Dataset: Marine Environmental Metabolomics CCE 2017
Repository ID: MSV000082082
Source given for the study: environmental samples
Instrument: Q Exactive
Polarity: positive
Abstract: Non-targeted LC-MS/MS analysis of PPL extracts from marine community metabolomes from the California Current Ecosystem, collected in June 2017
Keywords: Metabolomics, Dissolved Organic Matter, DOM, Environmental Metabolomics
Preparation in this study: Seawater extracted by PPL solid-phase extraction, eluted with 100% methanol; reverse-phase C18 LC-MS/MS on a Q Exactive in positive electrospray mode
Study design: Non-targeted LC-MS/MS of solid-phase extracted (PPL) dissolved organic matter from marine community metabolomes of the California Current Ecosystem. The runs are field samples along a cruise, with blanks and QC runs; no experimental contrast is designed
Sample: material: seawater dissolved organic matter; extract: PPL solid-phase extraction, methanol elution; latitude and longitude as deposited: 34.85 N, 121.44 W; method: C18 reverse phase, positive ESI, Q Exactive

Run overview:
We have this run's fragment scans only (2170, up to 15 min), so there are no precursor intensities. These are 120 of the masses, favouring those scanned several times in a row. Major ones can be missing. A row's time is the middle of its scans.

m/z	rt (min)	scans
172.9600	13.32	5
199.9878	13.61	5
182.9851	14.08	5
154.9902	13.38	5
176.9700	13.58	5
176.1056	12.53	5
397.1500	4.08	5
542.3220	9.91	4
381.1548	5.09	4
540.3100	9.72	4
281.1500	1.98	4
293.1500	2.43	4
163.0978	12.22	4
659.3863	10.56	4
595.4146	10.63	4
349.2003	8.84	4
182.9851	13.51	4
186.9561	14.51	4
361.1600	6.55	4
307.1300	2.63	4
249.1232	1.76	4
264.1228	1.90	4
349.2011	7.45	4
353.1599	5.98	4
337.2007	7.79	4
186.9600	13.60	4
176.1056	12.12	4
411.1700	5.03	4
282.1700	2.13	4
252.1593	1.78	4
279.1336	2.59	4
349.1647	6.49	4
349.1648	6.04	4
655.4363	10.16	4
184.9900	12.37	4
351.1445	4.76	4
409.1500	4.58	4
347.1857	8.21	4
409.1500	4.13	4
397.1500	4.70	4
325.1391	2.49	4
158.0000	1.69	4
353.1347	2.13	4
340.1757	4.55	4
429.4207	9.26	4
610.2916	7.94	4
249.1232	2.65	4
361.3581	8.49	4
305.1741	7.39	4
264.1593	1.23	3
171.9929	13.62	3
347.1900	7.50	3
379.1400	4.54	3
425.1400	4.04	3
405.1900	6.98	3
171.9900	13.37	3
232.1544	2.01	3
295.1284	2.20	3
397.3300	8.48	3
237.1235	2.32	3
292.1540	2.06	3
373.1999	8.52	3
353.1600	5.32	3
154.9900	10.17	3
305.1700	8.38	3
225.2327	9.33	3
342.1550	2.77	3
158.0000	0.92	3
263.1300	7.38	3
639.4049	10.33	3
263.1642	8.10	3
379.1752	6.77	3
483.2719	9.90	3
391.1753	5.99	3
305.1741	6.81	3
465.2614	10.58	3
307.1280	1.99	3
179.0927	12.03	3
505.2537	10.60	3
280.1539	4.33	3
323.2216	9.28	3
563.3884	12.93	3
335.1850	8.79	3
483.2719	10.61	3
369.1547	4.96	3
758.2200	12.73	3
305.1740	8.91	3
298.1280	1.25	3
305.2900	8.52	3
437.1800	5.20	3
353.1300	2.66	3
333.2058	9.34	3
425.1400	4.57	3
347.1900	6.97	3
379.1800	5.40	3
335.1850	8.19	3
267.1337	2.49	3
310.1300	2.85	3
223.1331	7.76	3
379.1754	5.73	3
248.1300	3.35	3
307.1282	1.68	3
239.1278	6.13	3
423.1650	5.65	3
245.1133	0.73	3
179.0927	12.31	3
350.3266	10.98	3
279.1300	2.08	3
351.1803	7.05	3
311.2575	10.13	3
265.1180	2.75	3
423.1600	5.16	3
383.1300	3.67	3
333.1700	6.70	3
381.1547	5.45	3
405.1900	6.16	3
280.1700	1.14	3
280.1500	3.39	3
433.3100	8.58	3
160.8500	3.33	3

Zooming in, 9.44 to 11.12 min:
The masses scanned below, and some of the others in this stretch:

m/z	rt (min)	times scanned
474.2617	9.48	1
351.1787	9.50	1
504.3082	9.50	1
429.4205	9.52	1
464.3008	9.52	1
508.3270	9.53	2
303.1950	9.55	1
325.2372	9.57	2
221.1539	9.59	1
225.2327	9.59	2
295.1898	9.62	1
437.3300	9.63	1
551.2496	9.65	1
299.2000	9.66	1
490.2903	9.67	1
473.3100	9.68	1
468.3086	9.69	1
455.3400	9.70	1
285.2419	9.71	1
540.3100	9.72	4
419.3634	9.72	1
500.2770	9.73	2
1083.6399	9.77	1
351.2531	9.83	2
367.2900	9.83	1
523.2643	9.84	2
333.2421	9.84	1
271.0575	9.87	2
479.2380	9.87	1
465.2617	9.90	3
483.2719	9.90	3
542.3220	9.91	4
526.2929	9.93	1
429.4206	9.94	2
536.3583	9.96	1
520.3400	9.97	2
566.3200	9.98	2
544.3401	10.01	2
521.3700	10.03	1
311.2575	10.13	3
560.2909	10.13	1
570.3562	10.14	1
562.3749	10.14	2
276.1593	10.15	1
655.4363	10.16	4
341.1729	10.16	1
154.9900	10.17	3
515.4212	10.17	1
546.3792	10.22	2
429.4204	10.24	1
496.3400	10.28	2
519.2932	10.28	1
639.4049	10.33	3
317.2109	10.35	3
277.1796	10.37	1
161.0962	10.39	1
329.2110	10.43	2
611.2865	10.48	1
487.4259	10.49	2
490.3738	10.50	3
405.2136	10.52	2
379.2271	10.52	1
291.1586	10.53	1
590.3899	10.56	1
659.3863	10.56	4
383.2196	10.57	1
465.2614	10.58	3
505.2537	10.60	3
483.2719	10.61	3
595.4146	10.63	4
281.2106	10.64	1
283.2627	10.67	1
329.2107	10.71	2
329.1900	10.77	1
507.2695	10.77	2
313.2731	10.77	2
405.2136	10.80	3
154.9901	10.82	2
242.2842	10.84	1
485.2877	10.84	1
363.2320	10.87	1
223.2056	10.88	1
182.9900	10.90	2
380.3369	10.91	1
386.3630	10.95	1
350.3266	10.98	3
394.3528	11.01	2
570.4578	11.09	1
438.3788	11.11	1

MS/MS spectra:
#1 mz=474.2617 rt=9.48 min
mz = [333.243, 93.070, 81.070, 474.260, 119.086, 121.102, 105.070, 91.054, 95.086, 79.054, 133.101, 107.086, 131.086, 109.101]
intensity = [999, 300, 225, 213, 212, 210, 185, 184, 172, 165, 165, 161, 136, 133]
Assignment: Formula only (level 4): ion C23H41NO7P+; adduct uncertain.
Fragment ions:
79.054 C6H7+
81.070 C6H9+
91.054 C7H7+
93.070 C7H9+
95.086 C7H11+
105.070 C8H9+
107.086 C8H11+
109.101 C8H13+
119.086 C9H11+
121.102 C9H13+
131.086 C10H11+
333.243 C21H33O3+ (C2H8NO4P lost)
474.260 precursor

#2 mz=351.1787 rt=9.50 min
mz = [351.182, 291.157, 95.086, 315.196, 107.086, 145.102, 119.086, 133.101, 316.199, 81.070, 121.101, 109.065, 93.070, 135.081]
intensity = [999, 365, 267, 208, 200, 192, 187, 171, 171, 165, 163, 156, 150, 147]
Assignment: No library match. Formula: undetermined. Fragments with one fitting formula: 135.081 C9H11O+, 121.101 C9H13+, 119.086 C9H11+, 109.065 C7H9O+, 107.086 C8H11+, 95.086 C7H11+, 93.070 C7H9+, 81.070 C6H9+.

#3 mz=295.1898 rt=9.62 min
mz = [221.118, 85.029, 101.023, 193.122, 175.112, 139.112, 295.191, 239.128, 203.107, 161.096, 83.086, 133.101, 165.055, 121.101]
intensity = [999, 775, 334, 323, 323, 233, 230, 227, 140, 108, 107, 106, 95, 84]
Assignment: C17H26O4, [M+H]+: 6-Gingerol or an isomer (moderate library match). CCCCCC(O)CC(=O)CCc1ccc(O)c(OC)c1. Compound class: Phenols.
Fragment ions:
85.029 C4H5O2+
101.023 C4H5O3+ (C13H22O lost)
121.101 C9H13+ (C8H14O4 lost)
139.112 C9H15O+ (C8H12O3 lost)
165.055 C9H9O3+ (C8H18O lost)
175.112 C12H15O+ (C5H12O3 lost)
193.122 C12H17O2+ (C5H10O2 lost)
221.118 C13H17O3+ (C4H10O lost)
239.128 C13H19O4+ (C4H8 lost)
295.191 precursor

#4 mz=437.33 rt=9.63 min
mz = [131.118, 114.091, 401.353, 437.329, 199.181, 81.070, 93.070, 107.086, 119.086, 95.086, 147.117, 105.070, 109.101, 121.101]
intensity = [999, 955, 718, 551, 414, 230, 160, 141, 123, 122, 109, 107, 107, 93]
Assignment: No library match. Formula: undetermined. Fragments with one fitting formula: 147.117 C11H15+, 131.118 C6H15N2O+, 121.101 C9H13+, 119.086 C9H11+, 114.091 C6H12NO+, 109.101 C8H13+, 107.086 C8H11+, 105.070 C8H9+, 95.086 C7H11+, 93.070 C7H9+, 81.070 C6H9+.

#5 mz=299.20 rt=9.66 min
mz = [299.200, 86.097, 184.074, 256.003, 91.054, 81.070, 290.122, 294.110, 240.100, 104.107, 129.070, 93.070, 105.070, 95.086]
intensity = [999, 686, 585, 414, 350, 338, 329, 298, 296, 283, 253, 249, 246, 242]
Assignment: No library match. Formula: undetermined. Fragments with one fitting formula: 129.070 C10H9+, 105.070 C8H9+, 104.107 C5H14NO+, 95.086 C7H11+, 93.070 C7H9+, 91.054 C7H7+, 86.097 C5H12N+, 81.070 C6H9+. Often a marker: 104.107 (choline), 91.054 (benzyl or tropylium); isomers are possible.

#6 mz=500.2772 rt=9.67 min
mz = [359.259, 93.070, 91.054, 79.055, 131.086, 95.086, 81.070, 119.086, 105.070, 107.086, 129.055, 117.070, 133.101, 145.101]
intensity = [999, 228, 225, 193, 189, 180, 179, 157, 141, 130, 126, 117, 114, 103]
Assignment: LPE 20:5, C25H42NO7P, [M+H]+; lysophosphatidylethanolamine by its class-specific fragments.
Fragment ions:
79.055 C6H7+
81.070 C6H9+
91.054 C7H7+
93.070 C7H9+
95.086 C7H11+
105.070 C8H9+
107.086 C8H11+
117.070 C9H9+
119.086 C9H11+
129.055 C6H9O3+
131.086 C10H11+
359.259 C23H35O3+ (C2H8NO4P lost)

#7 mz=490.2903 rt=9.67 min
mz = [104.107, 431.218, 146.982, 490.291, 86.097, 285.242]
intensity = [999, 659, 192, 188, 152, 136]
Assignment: LPC 14:0, C22H46NO7P, [M+Na]+ (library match). Branching and the place of the chain on the backbone are not determined. Compound class: lysophosphatidylcholine.
Fragment ions:
86.097 C5H12N+
104.107 C5H14NO+
146.982 C2H5NaO4P+
285.242 C17H33O3+
431.218 C19H37NaO7P+ (C3H9N lost)
490.291 precursor

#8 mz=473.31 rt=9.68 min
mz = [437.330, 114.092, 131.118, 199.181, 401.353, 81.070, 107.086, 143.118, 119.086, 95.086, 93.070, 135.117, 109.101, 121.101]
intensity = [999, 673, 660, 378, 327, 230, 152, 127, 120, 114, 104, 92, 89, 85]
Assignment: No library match. Formula: undetermined. Fragments with one fitting formula: 143.118 C7H15N2O+, 135.117 C10H15+, 131.118 C6H15N2O+, 121.101 C9H13+, 119.086 C9H11+, 114.092 C6H12NO+, 109.101 C8H13+, 107.086 C8H11+, 95.086 C7H11+, 93.070 C7H9+, 81.070 C6H9+.

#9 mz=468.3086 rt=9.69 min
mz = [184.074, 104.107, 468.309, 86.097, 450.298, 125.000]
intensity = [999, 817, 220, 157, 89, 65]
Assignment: Comes out with scan 7, and together they fit one molecule, C22H46NO7P, as [M+Na]+ there and [M+H]+ here. Fragments are those of a lysophosphatidylcholine. Mass fits LPC 14:0, C22H46NO7P, as [M+H]+. The spectrum gives chain length, not branching or attachment site.
Fragment ions:
86.097 C5H12N+
104.107 C5H14NO+
125.000 C2H6O4P+
184.074 C5H15NO4P+
450.298 C22H45NO6P+ (H2O lost)
468.309 precursor

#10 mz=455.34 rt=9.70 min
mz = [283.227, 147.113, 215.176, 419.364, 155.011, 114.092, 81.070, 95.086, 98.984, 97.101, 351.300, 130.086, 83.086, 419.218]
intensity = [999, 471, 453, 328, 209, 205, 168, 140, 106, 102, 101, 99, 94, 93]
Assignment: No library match. Formula: undetermined. Fragments with one fitting formula: 147.113 C6H15N2O2+, 130.086 C6H12NO2+, 114.092 C6H12NO+, 97.101 C7H13+, 95.086 C7H11+, 83.086 C6H11+, 81.070 C6H9+.

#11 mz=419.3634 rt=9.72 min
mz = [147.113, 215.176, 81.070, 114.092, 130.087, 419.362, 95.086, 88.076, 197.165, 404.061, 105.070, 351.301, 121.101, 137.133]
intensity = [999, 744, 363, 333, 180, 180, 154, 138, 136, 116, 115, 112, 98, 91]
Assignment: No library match. Formula: undetermined. Fragments with one fitting formula: 147.113 C6H15N2O2+, 137.133 C10H17+, 130.087 C6H12NO2+, 121.101 C9H13+, 114.092 C6H12NO+, 105.070 C8H9+, 95.086 C7H11+, 88.076 C4H10NO+, 81.070 C6H9+.

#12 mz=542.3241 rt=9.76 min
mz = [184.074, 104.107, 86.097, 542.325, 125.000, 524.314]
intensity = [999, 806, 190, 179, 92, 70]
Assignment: lysophosphatidylcholine; LPC 20:5; C28H48NO7P; [M+H]+.
Fragment ions:
86.097 C5H12N+
104.107 C5H14NO+
125.000 C2H6O4P+
184.074 C5H15NO4P+
524.314 C28H47NO6P+ (H2O lost)
542.325 precursor

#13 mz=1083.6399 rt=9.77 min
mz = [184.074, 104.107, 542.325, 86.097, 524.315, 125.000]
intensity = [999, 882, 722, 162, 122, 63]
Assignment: Possibly a dimer of the ion at 542.325. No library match. Formula: undetermined. Fragments with one fitting formula: 104.107 C5H14NO+, 86.097 C5H12N+. Often a marker: 104.107 (choline); isomers are possible.

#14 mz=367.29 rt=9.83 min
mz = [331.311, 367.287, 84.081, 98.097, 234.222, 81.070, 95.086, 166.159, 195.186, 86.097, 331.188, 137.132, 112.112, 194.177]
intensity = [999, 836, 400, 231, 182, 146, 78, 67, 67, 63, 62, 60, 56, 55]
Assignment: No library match. Formula: undetermined. Fragments with one fitting formula: 166.159 C11H20N+, 137.132 C10H17+, 112.112 C7H14N+, 98.097 C6H12N+, 95.086 C7H11+, 86.097 C5H12N+, 84.081 C5H10N+, 81.070 C6H9+. Often a marker: 84.081 (lysine or pipecolate immonium); isomers are possible.

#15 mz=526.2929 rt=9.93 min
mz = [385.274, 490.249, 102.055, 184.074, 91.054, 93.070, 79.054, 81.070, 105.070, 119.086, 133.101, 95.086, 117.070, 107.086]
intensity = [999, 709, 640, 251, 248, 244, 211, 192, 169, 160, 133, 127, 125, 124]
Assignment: Formula only (level 4): ion C27H45NO7P+; adduct uncertain.
Fragment ions:
79.054 C6H7+
81.070 C6H9+
91.054 C7H7+
93.070 C7H9+
95.086 C7H11+
102.055 C4H8NO2+
105.070 C8H9+
107.086 C8H11+
117.070 C9H9+
119.086 C9H11+
184.074 C5H15NO4P+
385.274 C25H37O3+ (C2H8NO4P lost)
490.249 C27H39O6P+•

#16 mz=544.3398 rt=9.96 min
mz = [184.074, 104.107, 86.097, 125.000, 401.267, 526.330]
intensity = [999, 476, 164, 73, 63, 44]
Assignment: LPC 20:4, C28H50NO7P, [M+H]+; lysophosphatidylcholine by its class-specific fragments.
Fragment ions:
86.097 C5H12N+
104.107 C5H14NO+
125.000 C2H6O4P+
184.074 C5H15NO4P+
401.267 C18H42O7P+ (C10H9N lost)
526.330 C28H49NO6P+ (H2O lost)

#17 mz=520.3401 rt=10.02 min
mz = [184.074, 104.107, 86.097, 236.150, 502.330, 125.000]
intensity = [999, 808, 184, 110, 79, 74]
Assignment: Fragments are those of a lysophosphatidylcholine. Mass fits LPC 18:2, C26H50NO7P, as [M+H]+. The chain is known only by its carbons and double bonds.
Fragment ions:
86.097 C5H12N+
104.107 C5H14NO+
125.000 C2H6O4P+
184.074 C5H15NO4P+
502.330 C26H49NO6P+ (H2O lost)

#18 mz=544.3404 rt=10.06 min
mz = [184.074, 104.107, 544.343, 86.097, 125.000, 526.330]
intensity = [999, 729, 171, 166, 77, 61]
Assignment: Level 3: LPC 20:4 | C28H50NO7P | [M+H]+. Double-bond position and branching are not determined.
Fragment ions:
86.097 C5H12N+
104.107 C5H14NO+
125.000 C2H6O4P+
184.074 C5H15NO4P+
526.330 C28H49NO6P+ (H2O lost)
544.343 precursor

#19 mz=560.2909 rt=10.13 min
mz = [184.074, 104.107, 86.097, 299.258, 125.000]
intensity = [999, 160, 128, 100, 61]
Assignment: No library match. Formula: undetermined. Fragments with one fitting formula: 104.107 C5H14NO+, 86.097 C5H12N+. Often a marker: 104.107 (choline); isomers are possible.

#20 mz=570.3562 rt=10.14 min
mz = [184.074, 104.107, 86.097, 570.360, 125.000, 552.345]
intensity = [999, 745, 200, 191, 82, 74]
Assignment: LPC 22:5, C30H52NO7P, [M+H]+; lysophosphatidylcholine by its class-specific fragments.
Fragment ions:
86.097 C5H12N+
104.107 C5H14NO+
125.000 C2H6O4P+
184.074 C5H15NO4P+
552.345 C30H51NO6P+ (H2O lost)
570.360 precursor

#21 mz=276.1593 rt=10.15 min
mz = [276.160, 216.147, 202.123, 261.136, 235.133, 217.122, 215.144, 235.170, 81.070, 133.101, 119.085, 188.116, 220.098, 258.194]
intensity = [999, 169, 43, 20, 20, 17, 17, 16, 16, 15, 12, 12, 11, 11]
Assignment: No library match. Formula: undetermined. Fragments with one fitting formula: 119.085 C9H11+, 81.070 C6H9+.

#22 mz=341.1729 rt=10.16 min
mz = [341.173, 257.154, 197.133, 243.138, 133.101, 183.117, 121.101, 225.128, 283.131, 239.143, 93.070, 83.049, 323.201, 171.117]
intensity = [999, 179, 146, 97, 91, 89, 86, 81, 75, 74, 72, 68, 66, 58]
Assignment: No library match. Formula: undetermined. Fragments with one fitting formula: 171.117 C13H15+, 121.101 C9H13+, 93.070 C7H9+, 83.049 C5H7O+.

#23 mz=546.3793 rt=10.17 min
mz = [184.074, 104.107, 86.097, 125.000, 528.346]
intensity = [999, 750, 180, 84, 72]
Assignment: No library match. Formula: undetermined. Fragments with one fitting formula: 104.107 C5H14NO+, 86.097 C5H12N+. Often a marker: 104.107 (choline); isomers are possible.

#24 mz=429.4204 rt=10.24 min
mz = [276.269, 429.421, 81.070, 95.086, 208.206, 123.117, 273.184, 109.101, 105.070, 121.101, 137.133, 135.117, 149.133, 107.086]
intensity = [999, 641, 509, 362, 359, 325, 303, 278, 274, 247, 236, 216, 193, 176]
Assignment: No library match. Formula: undetermined. Fragments with one fitting formula: 149.133 C11H17+, 137.133 C10H17+, 135.117 C10H15+, 123.117 C9H15+, 121.101 C9H13+, 109.101 C8H13+, 107.086 C8H11+, 105.070 C8H9+, 95.086 C7H11+, 81.070 C6H9+.

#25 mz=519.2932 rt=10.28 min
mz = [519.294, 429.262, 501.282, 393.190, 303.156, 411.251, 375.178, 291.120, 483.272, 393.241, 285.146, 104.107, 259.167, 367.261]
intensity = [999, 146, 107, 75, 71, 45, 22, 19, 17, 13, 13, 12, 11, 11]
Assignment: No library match. Formula: undetermined. Fragments with one fitting formula: 104.107 C5H14NO+.

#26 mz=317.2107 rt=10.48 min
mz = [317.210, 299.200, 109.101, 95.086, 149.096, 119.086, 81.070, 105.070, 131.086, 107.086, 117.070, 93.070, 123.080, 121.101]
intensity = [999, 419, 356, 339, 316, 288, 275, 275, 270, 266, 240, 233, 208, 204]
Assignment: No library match. Formula: undetermined. Fragments with one fitting formula: 149.096 C10H13O+, 131.086 C10H11+, 123.080 C8H11O+, 121.101 C9H13+, 119.086 C9H11+, 117.070 C9H9+, 109.101 C8H13+, 107.086 C8H11+, 105.070 C8H9+, 95.086 C7H11+, 93.070 C7H9+, 81.070 C6H9+.

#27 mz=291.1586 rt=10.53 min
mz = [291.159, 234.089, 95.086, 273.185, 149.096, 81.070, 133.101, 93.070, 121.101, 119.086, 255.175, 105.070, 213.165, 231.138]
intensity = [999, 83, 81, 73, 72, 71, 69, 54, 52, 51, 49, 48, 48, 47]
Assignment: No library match. Formula: undetermined. Fragments with one fitting formula: 149.096 C10H13O+, 121.101 C9H13+, 119.086 C9H11+, 105.070 C8H9+, 95.086 C7H11+, 93.070 C7H9+, 81.070 C6H9+.

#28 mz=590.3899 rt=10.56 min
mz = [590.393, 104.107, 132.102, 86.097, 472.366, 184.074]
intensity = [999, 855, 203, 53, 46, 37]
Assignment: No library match. Formula: undetermined. Fragments with one fitting formula: 132.102 C6H14NO2+, 104.107 C5H14NO+, 86.097 C5H12N+. Often a marker: 104.107 (choline); isomers are possible.

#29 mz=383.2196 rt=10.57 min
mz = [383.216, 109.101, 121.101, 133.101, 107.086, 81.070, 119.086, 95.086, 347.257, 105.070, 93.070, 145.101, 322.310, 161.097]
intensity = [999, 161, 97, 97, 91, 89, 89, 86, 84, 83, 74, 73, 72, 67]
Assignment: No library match. Formula: undetermined. Fragments with one fitting formula: 121.101 C9H13+, 119.086 C9H11+, 109.101 C8H13+, 107.086 C8H11+, 105.070 C8H9+, 95.086 C7H11+, 93.070 C7H9+, 81.070 C6H9+.

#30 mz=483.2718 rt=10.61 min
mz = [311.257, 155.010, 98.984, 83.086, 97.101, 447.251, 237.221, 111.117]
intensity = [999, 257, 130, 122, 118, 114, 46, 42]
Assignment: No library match. Formula: undetermined. Fragments with one fitting formula: 97.101 C7H13+, 83.086 C6H11+.

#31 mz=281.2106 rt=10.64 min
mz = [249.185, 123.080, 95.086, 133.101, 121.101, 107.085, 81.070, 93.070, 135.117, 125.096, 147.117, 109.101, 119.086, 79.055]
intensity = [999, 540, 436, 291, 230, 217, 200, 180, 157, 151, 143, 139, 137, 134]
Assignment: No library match. Formula: undetermined. Fragments with one fitting formula: 147.117 C11H15+, 135.117 C10H15+, 125.096 C8H13O+, 123.080 C8H11O+, 121.101 C9H13+, 119.086 C9H11+, 109.101 C8H13+, 107.085 C8H11+, 95.086 C7H11+, 93.070 C7H9+, 81.070 C6H9+, 79.055 C6H7+.

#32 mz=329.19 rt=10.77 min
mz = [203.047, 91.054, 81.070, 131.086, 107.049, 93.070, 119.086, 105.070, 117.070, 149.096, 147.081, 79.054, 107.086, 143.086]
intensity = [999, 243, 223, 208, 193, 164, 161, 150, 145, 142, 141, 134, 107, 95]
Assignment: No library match. Formula: undetermined. Fragments with one fitting formula: 149.096 C10H13O+, 143.086 C11H11+, 131.086 C10H11+, 119.086 C9H11+, 117.070 C9H9+, 107.086 C8H11+, 107.049 C7H7O+, 105.070 C8H9+, 93.070 C7H9+, 91.054 C7H7+, 81.070 C6H9+, 79.054 C6H7+. Often a marker: 91.054 (benzyl or tropylium); isomers are possible.

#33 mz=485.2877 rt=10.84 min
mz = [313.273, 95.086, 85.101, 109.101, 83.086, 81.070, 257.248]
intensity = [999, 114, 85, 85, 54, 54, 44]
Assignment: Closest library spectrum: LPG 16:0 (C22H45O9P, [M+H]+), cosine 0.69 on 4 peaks; too weak to name it. Formula: undetermined. Fragments with one fitting formula: 109.101 C8H13+, 95.086 C7H11+, 85.101 C6H13+, 83.086 C6H11+, 81.070 C6H9+.

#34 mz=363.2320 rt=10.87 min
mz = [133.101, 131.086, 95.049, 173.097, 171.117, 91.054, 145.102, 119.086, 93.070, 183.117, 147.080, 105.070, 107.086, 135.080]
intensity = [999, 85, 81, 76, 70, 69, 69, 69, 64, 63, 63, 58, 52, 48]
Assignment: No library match. Formula: undetermined. Fragments with one fitting formula: 171.117 C13H15+, 131.086 C10H11+, 119.086 C9H11+, 107.086 C8H11+, 105.070 C8H9+, 95.049 C6H7O+, 93.070 C7H9+, 91.054 C7H7+.

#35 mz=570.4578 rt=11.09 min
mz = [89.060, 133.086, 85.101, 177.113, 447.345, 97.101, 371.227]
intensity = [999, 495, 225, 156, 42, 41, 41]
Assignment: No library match. Formula: undetermined. Fragments with one fitting formula: 89.060 C4H9O2+, 85.101 C6H13+. Often a marker: 89.060 (polyethylene glycol unit); isomers are possible.

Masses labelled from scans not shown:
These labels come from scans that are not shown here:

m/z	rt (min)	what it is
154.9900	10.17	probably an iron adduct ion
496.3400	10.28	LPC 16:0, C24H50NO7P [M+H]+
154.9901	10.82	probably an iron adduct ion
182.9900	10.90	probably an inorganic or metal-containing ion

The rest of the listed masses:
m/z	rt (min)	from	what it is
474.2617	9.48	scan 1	C23H41NO7P+
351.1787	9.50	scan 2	no label
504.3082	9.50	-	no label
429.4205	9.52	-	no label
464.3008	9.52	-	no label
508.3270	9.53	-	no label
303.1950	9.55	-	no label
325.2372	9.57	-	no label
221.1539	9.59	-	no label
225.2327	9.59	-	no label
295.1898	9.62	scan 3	tentatively 6-Gingerol or an isomer, C17H26O4 [M+H]+
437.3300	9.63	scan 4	no label
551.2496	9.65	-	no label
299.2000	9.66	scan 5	no label
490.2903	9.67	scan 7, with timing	probably [M+Na]+ of the molecule that gives 468.3086 (LPC 14:0)
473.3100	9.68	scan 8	no label
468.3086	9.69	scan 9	LPC 14:0, C22H46NO7P [M+H]+
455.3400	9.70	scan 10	no label
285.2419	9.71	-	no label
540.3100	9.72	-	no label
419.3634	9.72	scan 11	no label
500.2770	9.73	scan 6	LPE 20:5, C25H42NO7P [M+H]+
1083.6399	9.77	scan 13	no label
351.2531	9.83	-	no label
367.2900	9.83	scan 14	no label
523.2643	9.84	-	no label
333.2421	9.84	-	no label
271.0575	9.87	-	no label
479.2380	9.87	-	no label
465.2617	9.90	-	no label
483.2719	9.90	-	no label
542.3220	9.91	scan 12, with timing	LPC 20:5, C28H48NO7P [M+H]+, though it may just be [M+Na]+ of the molecule that gives 520.3400 (LPC 18:2)
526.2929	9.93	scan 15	C27H45NO7P+
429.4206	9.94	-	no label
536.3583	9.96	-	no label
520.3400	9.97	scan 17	LPC 18:2, C26H50NO7P [M+H]+
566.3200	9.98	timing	probably [M+Na]+ of the molecule that gives 544.3401 (LPC 20:4)
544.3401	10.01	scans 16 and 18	LPC 20:4, C28H50NO7P [M+H]+
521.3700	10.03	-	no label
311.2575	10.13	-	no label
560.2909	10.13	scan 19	no label
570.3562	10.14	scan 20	LPC 22:5, C30H52NO7P [M+H]+
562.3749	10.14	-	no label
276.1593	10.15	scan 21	no label
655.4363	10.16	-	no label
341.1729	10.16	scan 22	no label
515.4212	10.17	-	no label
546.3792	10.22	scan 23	no label
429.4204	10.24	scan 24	no label
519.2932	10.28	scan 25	no label
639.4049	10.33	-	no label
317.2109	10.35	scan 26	no label
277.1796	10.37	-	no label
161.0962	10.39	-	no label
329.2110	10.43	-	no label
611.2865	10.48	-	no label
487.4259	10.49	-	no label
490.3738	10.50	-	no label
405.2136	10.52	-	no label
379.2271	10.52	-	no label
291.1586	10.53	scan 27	no label
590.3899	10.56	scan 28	no label
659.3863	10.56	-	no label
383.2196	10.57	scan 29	no label
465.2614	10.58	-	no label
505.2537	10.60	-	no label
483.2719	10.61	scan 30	no label
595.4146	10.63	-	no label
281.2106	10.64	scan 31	no label
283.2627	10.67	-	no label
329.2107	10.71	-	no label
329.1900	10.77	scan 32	no label
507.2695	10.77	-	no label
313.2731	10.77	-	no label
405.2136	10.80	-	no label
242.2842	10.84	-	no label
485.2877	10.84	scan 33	no label
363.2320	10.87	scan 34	no label
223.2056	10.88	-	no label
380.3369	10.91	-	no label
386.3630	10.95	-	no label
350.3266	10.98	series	probably a PEG-type polymer or detergent, one of a series 44.026 Da apart in neutral mass
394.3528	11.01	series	probably a PEG-type polymer or detergent, one of a series 44.026 Da apart in neutral mass
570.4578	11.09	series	probably a PEG-type polymer or detergent, one of a series 44.026 Da apart in neutral mass
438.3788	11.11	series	probably a PEG-type polymer or detergent, one of a series 44.026 Da apart in neutral mass

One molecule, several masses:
- At 9.69 min, 2 masses probably come from one molecule, LPC 14:0 (C22H46NO7P): 468.3086 [M+H]+ and 490.2903 [M+Na]+.
- At 10.01 min, 2 masses probably come from one molecule, LPC 20:4 (C28H50NO7P): 544.3401 [M+H]+ and 566.3200 [M+Na]+.